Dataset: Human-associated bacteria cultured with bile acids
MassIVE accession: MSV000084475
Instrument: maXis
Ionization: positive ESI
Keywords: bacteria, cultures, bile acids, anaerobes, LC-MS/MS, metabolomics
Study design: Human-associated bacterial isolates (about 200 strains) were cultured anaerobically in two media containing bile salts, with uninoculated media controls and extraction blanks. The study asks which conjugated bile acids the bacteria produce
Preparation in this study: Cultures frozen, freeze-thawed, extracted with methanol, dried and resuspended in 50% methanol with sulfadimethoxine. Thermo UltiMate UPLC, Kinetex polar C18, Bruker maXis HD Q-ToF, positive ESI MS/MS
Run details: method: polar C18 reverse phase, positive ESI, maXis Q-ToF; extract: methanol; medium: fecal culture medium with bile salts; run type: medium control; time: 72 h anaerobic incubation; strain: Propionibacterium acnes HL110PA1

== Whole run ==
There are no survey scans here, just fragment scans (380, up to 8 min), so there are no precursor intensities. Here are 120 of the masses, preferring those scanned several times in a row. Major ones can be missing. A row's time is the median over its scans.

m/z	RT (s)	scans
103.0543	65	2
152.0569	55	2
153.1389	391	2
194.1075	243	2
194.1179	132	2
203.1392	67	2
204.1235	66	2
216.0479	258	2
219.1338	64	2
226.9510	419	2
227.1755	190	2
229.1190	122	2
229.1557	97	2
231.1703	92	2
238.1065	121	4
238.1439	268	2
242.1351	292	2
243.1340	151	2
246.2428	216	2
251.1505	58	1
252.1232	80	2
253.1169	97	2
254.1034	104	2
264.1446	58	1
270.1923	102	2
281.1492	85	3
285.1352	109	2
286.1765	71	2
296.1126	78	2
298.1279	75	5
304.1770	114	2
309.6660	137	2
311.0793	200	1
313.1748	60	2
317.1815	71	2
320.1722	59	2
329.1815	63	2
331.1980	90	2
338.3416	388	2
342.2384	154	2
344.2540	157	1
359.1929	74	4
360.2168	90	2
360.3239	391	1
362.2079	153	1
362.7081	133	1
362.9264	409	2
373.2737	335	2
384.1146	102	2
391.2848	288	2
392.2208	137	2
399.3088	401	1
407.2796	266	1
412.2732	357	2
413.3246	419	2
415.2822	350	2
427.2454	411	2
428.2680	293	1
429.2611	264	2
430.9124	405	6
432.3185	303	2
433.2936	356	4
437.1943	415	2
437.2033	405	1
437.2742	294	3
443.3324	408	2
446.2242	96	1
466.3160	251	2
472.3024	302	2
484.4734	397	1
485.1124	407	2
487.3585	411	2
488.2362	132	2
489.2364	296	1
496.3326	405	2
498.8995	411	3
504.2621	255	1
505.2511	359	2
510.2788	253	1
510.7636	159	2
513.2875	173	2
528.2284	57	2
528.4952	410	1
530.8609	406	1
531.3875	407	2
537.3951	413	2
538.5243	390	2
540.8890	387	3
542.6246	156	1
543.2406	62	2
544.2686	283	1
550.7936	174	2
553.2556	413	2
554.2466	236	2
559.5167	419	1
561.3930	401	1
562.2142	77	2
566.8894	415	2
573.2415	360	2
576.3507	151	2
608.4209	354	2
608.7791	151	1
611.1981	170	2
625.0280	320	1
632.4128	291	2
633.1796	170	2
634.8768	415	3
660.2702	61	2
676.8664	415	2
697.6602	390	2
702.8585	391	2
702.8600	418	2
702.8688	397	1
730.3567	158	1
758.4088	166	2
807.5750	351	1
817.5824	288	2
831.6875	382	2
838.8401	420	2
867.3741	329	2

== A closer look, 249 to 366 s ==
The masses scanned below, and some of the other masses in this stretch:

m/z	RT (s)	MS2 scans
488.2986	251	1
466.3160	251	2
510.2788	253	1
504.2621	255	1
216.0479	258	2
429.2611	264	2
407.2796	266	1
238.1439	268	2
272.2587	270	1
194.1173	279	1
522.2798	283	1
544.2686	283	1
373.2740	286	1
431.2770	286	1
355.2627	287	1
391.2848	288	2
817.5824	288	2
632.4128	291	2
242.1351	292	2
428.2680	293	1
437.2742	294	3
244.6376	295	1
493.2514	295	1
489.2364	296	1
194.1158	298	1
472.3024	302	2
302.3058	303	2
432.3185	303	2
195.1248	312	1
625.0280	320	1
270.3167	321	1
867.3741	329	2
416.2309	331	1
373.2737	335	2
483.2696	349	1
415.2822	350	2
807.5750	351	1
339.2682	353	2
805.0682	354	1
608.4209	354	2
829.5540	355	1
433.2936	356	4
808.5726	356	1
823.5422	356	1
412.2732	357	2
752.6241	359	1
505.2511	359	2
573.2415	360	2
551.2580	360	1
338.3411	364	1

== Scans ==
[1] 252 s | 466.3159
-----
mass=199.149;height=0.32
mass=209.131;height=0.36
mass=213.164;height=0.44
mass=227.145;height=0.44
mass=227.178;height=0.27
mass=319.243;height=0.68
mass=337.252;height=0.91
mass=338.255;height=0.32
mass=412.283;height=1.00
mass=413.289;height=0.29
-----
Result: Formula C26H43NO6, ion [M+H]+. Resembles glycocholic acid (OC1CCC2(C)C(C1)CC(O)C1C2CC(O)C2(C)C(C(C)CCC(=O)NCC(=O)O)CCC12) but not peak for peak; possibly an isomer.
Peaks: m/z 199.149 C15H19+; m/z 209.131 C16H17+; m/z 213.164 C16H21+; m/z 319.243 C24H31+; m/z 337.252 C24H33O+; m/z 412.283 C26H38NO3+ loss of 3 H2O

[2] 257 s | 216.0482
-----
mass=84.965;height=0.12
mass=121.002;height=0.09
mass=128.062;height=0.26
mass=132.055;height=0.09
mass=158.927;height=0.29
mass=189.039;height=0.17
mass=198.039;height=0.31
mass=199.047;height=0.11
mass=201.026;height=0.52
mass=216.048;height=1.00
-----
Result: Ion formula C12H10NOS+; adduct and structure open. A better scan would help confirm this.

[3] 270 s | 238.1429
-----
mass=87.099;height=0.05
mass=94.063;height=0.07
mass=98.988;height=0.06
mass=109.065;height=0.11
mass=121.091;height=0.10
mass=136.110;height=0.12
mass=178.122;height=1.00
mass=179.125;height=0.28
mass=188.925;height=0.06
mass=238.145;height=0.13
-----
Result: Likely formula C13H19NO3 ([M+H]+, ion C13H20NO3+). A better scan would help confirm this. (p = 0.83).
Peaks: m/z 109.065 C7H9O+ loss of C6H11NO2; m/z 178.122 C11H16NO+ loss of C2H4O2; m/z 238.145 C13H20NO3+ (precursor)

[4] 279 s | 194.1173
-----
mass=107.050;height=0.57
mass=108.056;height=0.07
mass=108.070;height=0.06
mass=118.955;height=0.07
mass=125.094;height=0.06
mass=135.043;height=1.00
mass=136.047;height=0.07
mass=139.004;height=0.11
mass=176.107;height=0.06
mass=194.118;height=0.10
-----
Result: Ion formula C11H16NO2+; adduct and structure open. A better scan would help confirm this. (p = 0.98).
Peaks: m/z 107.050 C7H7O+ loss of C4H9NO; m/z 135.043 C8H7O2+ loss of C3H9N; m/z 176.107 C11H14NO+ loss of H2O; m/z 194.118 C11H16NO2+ (precursor)

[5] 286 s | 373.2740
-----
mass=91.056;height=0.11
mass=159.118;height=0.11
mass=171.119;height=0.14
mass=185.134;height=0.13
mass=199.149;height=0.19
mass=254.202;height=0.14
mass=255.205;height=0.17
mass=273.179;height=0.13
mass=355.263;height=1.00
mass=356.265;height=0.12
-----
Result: Ion formula C24H37O3+; adduct and structure open. (p = 1.00). Likely class: Steroids and steroid derivatives.
Peaks: m/z 199.149 C15H19+ loss of C9H18O3; m/z 254.202 C19H26+•; m/z 355.263 C24H35O2+ loss of H2O

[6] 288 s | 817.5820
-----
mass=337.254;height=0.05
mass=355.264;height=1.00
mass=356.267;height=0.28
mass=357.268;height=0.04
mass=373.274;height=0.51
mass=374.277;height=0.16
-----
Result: Ion formula C48H81O10+; adduct and structure open. (p = 1.00).
Peaks: m/z 337.254 C24H33O+; m/z 355.264 C24H35O2+; m/z 373.274 C24H37O3+

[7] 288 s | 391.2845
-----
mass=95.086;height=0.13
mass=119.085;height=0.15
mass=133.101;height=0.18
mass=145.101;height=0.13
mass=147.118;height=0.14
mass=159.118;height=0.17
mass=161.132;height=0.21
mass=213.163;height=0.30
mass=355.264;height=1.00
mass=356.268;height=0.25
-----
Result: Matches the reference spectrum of cholic acid. Formula C24H40O5, ion [M+H-H2O]+, structure CC(CCC(=O)O)C1CCC2C3C(O)CC4CC(O)CCC4(C)C3CC(O)C12C. Ambiguous: CC(CCC(=O)O)C1CCC2(O)C3C(O)CC4CC(O)CCC4(C)C3CCC12C fits too.
Peaks: m/z 95.086 C7H11+; m/z 119.085 C9H11+; m/z 133.101 C10H13+; m/z 145.101 C11H13+; m/z 147.118 C11H15+; m/z 161.132 C12H17+; m/z 213.163 C16H21+ loss of C8H18O4; m/z 355.264 C24H35O2+ loss of 2 H2O

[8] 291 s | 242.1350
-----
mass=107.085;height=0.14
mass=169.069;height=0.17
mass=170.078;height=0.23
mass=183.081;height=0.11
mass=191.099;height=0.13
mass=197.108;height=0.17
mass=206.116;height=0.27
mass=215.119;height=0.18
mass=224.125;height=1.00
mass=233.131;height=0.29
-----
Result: Precursor loses H2O to 224.125. No confident formula. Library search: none.

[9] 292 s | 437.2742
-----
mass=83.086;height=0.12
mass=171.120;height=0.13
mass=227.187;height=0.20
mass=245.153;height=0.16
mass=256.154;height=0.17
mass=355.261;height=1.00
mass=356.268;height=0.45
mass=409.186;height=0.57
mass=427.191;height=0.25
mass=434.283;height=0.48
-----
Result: Best ion formula, uncertain: C25H41O4S+. A better scan would help confirm this. Some main peaks are unassigned, so the spectrum may be mixed.

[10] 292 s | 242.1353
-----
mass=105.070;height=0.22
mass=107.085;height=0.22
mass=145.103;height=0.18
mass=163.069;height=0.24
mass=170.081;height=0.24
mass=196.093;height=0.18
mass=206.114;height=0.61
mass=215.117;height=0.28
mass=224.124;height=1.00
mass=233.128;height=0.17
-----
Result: Precursor loses H2O to 224.124, 2 H2O to 206.114, C2H6O to 196.093. No confident formula. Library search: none.

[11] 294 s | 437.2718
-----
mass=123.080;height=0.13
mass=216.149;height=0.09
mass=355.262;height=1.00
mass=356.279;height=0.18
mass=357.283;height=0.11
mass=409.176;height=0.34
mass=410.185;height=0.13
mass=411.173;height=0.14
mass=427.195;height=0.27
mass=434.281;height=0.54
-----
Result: Best ion formula, uncertain: C25H41O4S+. Some main peaks are unassigned, so the spectrum may be mixed.

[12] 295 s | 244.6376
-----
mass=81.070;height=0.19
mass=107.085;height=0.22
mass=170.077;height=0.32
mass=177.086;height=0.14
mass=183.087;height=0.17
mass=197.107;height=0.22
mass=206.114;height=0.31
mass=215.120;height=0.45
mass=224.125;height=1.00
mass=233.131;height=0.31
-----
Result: No confident formula. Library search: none.

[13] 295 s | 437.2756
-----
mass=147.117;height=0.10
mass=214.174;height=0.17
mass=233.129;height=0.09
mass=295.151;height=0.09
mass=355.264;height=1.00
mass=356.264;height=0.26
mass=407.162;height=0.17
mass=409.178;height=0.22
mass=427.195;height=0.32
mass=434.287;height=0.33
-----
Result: By mass alone: 147.117 C11H15+. No confident formula. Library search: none.

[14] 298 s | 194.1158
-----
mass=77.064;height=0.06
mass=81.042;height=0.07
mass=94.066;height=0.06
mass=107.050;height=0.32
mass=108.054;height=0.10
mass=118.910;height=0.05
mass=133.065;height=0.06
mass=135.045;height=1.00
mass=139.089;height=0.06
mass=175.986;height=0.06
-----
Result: No confident formula. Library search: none.

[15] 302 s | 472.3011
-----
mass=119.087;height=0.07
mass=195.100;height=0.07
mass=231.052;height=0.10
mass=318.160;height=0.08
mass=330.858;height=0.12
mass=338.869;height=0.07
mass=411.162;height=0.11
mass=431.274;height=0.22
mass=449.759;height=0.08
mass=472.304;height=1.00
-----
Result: Best ion formula, uncertain: C26H43NNaO5+. A better scan would help confirm this.

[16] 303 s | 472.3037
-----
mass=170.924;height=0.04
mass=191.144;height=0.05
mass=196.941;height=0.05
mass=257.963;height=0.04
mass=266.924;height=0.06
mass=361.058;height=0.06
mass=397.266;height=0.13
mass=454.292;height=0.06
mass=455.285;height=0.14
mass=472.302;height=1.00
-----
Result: Best ion formula, uncertain: C26H43NNaO5+.

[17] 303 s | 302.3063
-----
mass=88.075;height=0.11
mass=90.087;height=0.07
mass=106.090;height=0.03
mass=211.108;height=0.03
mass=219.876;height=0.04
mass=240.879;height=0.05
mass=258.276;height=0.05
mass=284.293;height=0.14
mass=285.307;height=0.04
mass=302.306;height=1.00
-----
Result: Likely formula C18H39NO2 ([M+H]+, ion C18H40NO2+).

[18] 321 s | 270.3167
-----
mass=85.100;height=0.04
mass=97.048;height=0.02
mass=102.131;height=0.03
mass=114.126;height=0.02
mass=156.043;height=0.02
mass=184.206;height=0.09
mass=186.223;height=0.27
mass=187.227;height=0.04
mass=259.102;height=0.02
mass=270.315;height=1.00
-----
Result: Ion formula C18H40N+; adduct and structure open. A better scan would help confirm this.

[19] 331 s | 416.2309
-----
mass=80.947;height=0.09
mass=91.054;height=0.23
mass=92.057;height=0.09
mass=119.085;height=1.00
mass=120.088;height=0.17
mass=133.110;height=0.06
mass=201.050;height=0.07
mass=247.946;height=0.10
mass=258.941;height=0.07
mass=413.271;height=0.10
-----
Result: By mass alone: 119.085 C9H11+, 91.054 C7H7+. Commonly read as 91.054 (benzyl or tropylium), though other structures fit. No confident formula. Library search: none.

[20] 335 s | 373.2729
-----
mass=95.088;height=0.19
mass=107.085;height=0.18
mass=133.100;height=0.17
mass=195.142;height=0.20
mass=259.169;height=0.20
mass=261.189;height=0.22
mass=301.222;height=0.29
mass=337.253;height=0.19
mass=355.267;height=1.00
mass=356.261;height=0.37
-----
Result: Ion formula C24H37O3+; adduct and structure open. Some main peaks are unassigned, so the spectrum may be mixed.

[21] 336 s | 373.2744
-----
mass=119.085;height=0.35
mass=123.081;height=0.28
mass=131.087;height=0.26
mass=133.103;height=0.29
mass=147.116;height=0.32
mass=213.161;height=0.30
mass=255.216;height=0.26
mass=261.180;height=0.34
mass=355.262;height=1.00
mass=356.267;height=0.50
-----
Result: Ion formula C24H37O3+; adduct and structure open.

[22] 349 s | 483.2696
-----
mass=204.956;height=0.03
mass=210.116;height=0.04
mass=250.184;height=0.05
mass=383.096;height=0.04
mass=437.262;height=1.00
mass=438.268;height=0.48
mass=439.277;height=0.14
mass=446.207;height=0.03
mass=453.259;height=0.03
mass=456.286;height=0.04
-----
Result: Precursor loses CH2O2 to 437.262. Ranked ion formulas (unconfirmed): C28H39N2O3S+, score 0.13. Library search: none.

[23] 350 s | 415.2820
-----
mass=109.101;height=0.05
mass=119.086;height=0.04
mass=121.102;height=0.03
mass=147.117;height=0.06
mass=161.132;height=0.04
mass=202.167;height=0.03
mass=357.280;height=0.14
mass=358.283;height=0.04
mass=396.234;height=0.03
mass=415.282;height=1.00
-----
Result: Likely formula C24H40O4 ([M+Na]+, ion C24H40NaO4+). (p = 0.90). Likely class: Steroids and steroid derivatives.
Peaks: m/z 109.101 C8H13+; m/z 119.086 C9H11+; m/z 121.102 C9H13+; m/z 147.117 C11H15+; m/z 161.132 C12H17+; m/z 357.280 C24H37O2+; m/z 415.282 C24H40NaO4+ (precursor)
Candidates for C24H40O4 [M+Na]+, with the chance of each: Deoxycholic acid, CC(CCC(=O)O)C1CCC2C3CCC4CC(O)CCC4(C)C3CC(O)C12C (7%); ChenoDeoxyCholic acid, CC(CCC(=O)O)C1CCC2C3C(O)CC4CC(O)CCC4(C)C3CCC12C (5%); CC(CC(=O)O)C1CCC2C3CC(O)CC4CC(O)CCC4(C)C3CCC12C (3%); Hyodeoxycholic acid, CC(CCC(=O)O)C1CCC2C3CC(O)C4CC(O)CCC4(C)C3CCC12C (3%); none of these (82%)

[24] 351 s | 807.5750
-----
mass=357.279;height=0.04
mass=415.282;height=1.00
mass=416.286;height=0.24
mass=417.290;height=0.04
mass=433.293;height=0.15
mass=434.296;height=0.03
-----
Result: Appears at about the same time as scan 23, and the two masses fit one molecule, C24H40O4, as [M+Na]+ there and [2M+Na]+ here. So this ion is probably C48H80NaO8+.

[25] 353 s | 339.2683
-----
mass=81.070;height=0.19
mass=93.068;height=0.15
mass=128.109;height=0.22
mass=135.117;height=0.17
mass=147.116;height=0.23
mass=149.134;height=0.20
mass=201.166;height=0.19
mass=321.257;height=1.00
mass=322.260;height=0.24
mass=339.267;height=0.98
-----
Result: Best ion formula, uncertain: C24H35O+. (p = 0.61).
Peaks: m/z 81.070 C6H9+; m/z 135.117 C10H15+; m/z 147.116 C11H15+ loss of C13H20O; m/z 321.257 C24H33+ loss of H2O; m/z 339.267 C24H35O+ (precursor)
Candidates for C24H34O [M+H]+, with the chance of each: CC12CCC3C(CCC4CC(=C5C=CC=C5)CCC43C)C1CCC2O (10%); CC(=O)C1CCC2C3CCC4CC(=C5C=C5)CCC4(C)C3CCC12C (8%); C=C1CC2C(CCC3(C)C(C(C)=CC)CCC23)C2(C)CCC(=O)C=C12 (4%); none of these (78%)

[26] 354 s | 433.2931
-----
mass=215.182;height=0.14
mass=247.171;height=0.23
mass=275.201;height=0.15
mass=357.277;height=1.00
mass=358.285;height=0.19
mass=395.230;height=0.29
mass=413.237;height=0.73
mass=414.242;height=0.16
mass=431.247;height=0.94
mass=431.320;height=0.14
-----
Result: Ion formula C24H42NaO5+; adduct and structure open. This ion alone may not settle the call. Some main peaks are unassigned, so the spectrum may be mixed.

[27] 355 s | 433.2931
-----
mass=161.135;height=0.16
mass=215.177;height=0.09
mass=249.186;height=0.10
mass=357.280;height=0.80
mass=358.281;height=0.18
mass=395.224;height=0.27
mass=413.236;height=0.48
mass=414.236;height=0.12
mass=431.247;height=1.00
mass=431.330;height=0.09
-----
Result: Ion formula C24H42NaO5+; adduct and structure open. This ion alone may not settle the call. Some main peaks are unassigned, so the spectrum may be mixed.

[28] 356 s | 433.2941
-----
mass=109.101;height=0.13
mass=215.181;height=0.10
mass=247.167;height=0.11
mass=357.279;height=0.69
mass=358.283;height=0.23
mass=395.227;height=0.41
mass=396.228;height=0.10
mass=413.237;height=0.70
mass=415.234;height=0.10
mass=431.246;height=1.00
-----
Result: Best ion formula, uncertain: C26H41O5+. Some main peaks are unassigned, so the spectrum may be mixed.

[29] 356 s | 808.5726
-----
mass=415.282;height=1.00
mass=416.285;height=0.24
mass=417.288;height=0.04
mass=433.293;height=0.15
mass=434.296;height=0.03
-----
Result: Best ion formula, uncertain: C48H80NaO8+. What was isolated is the M+1 isotope of that ion. (p = 0.61)

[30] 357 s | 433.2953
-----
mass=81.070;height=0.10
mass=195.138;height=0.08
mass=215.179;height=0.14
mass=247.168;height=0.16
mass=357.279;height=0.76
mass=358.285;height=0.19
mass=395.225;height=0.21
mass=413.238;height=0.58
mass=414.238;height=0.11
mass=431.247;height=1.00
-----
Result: Best ion formula, uncertain: C24H42NaO5+. This ion alone may not settle the call. Some main peaks are unassigned, so the spectrum may be mixed.

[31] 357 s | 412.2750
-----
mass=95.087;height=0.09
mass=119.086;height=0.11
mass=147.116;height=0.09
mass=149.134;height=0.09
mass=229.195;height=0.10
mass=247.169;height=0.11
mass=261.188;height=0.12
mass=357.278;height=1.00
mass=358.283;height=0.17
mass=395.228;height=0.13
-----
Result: By mass alone: 147.116 C11H15+, 119.086 C9H11+. No confident formula. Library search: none.

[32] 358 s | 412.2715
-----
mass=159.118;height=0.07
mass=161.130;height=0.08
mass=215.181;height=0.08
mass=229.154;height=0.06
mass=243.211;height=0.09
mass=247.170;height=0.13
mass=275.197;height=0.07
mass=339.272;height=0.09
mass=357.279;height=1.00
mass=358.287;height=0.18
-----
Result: Best ion formula, uncertain: C22H38NO6+. A better scan would help confirm this. Some main peaks are unassigned, so the spectrum may be mixed.

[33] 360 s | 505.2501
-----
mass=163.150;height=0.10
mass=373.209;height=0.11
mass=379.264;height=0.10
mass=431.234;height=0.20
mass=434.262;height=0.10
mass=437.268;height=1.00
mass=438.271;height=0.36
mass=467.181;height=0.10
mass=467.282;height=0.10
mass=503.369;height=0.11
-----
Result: Best ion formula, uncertain: C25H37N4O5S+. A better scan would help confirm this. Some main peaks are unassigned, so the spectrum may be mixed.

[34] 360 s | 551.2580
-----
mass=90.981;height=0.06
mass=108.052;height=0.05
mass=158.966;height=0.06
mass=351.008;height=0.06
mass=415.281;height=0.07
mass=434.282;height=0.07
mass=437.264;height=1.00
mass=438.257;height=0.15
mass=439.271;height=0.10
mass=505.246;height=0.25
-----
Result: Best ion formula, uncertain: C30H40NaO8+. A better scan would help confirm this. (p = 0.70).
Peaks: m/z 437.264 C26H38NaO4+ loss of C4H2O4

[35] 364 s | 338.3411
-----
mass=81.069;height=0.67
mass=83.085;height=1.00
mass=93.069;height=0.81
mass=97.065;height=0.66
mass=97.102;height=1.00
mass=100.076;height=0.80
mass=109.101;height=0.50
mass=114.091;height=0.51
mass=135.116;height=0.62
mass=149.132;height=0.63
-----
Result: Ion formula C22H44NO+; adduct and structure open. (p = 0.96).
Peaks: m/z 81.069 C6H9+; m/z 83.085 C6H11+; m/z 93.069 C7H9+; m/z 97.065 C6H9O+; m/z 97.102 C7H13+; m/z 100.076 C5H10NO+; m/z 109.101 C8H13+; m/z 114.091 C6H12NO+; m/z 149.132 C11H17+

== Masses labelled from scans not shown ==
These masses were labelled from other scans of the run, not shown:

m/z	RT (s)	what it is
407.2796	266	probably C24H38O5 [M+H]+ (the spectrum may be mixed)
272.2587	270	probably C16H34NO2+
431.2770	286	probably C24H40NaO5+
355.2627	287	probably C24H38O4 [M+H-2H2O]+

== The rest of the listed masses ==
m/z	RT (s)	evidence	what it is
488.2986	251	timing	probably [M+Na]+ of the molecule that gives 466.3160 (tentatively glycocholic acid or an isomer)
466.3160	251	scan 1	tentatively glycocholic acid or an isomer, C26H43NO6 [M+H]+
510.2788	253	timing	probably [M+2Na-H]+ of the molecule that gives 466.3160 (tentatively glycocholic acid or an isomer)
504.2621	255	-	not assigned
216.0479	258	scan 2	probably C12H10NOS+
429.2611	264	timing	probably [M+Na]+ of the molecule that gives 407.2796 (C24H38O5)
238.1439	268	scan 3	probably C13H19NO3 [M+H]+
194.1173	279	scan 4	probably C11H16NO2+
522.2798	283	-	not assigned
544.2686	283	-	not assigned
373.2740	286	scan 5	C24H37O3+
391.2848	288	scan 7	putatively cholic acid or an isomer, C24H40O5 [M+H-H2O]+
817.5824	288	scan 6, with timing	probably [2M+H]+ of the molecule that gives 391.2848 (putatively cholic acid or an isomer)
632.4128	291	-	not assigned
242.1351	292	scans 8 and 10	not assigned
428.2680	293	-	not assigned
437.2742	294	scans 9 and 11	tentatively C25H41O4S+ (the spectrum may be mixed)
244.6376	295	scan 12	not assigned
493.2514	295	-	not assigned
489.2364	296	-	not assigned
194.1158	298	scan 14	not assigned
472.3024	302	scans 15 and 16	tentatively C26H43NNaO5+
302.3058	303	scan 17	probably C18H39NO2 [M+H]+
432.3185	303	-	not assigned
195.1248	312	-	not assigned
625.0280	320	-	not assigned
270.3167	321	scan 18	probably C18H40N+
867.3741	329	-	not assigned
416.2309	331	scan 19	not assigned
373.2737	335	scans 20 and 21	probably C24H37O3+ (the spectrum may be mixed)
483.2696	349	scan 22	not assigned
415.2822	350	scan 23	probably C24H40O4 [M+Na]+
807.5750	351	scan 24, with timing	probably [2M+Na]+ of the molecule that gives 415.2822 (C24H40O4)
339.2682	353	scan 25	tentatively C24H35O+
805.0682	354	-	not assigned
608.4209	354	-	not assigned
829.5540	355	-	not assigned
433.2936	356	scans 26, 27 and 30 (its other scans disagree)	probably C24H42NaO5+ (the spectrum may be mixed)
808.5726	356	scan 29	perhaps an isotope peak of C48H80NaO8+
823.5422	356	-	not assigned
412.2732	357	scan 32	tentatively C22H38NO6+ (the spectrum may be mixed)
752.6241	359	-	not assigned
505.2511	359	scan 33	tentatively C25H37N4O5S+ (the spectrum may be mixed)
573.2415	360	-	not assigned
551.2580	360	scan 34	tentatively C30H40NaO8+
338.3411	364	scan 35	C22H44NO+

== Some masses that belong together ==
- At 251 s, 3 masses probably come from one molecule, tentatively glycocholic acid or an isomer (C26H43NO6): 466.3160 [M+H]+, 488.2986 [M+Na]+ and 510.2788 [M+2Na-H]+.
- At 266 s, 2 masses probably come from one molecule, C24H38O5: 407.2796 [M+H]+ and 429.2611 [M+Na]+.
- At 288 s, 2 masses probably come from one molecule, putatively cholic acid or an isomer (C24H40O5): 391.2848 [M+H-H2O]+ and 817.5824 [2M+H]+.
- At 350 s, 2 masses probably come from one molecule, C24H40O4: 415.2822 [M+Na]+ and 807.5750 [2M+Na]+.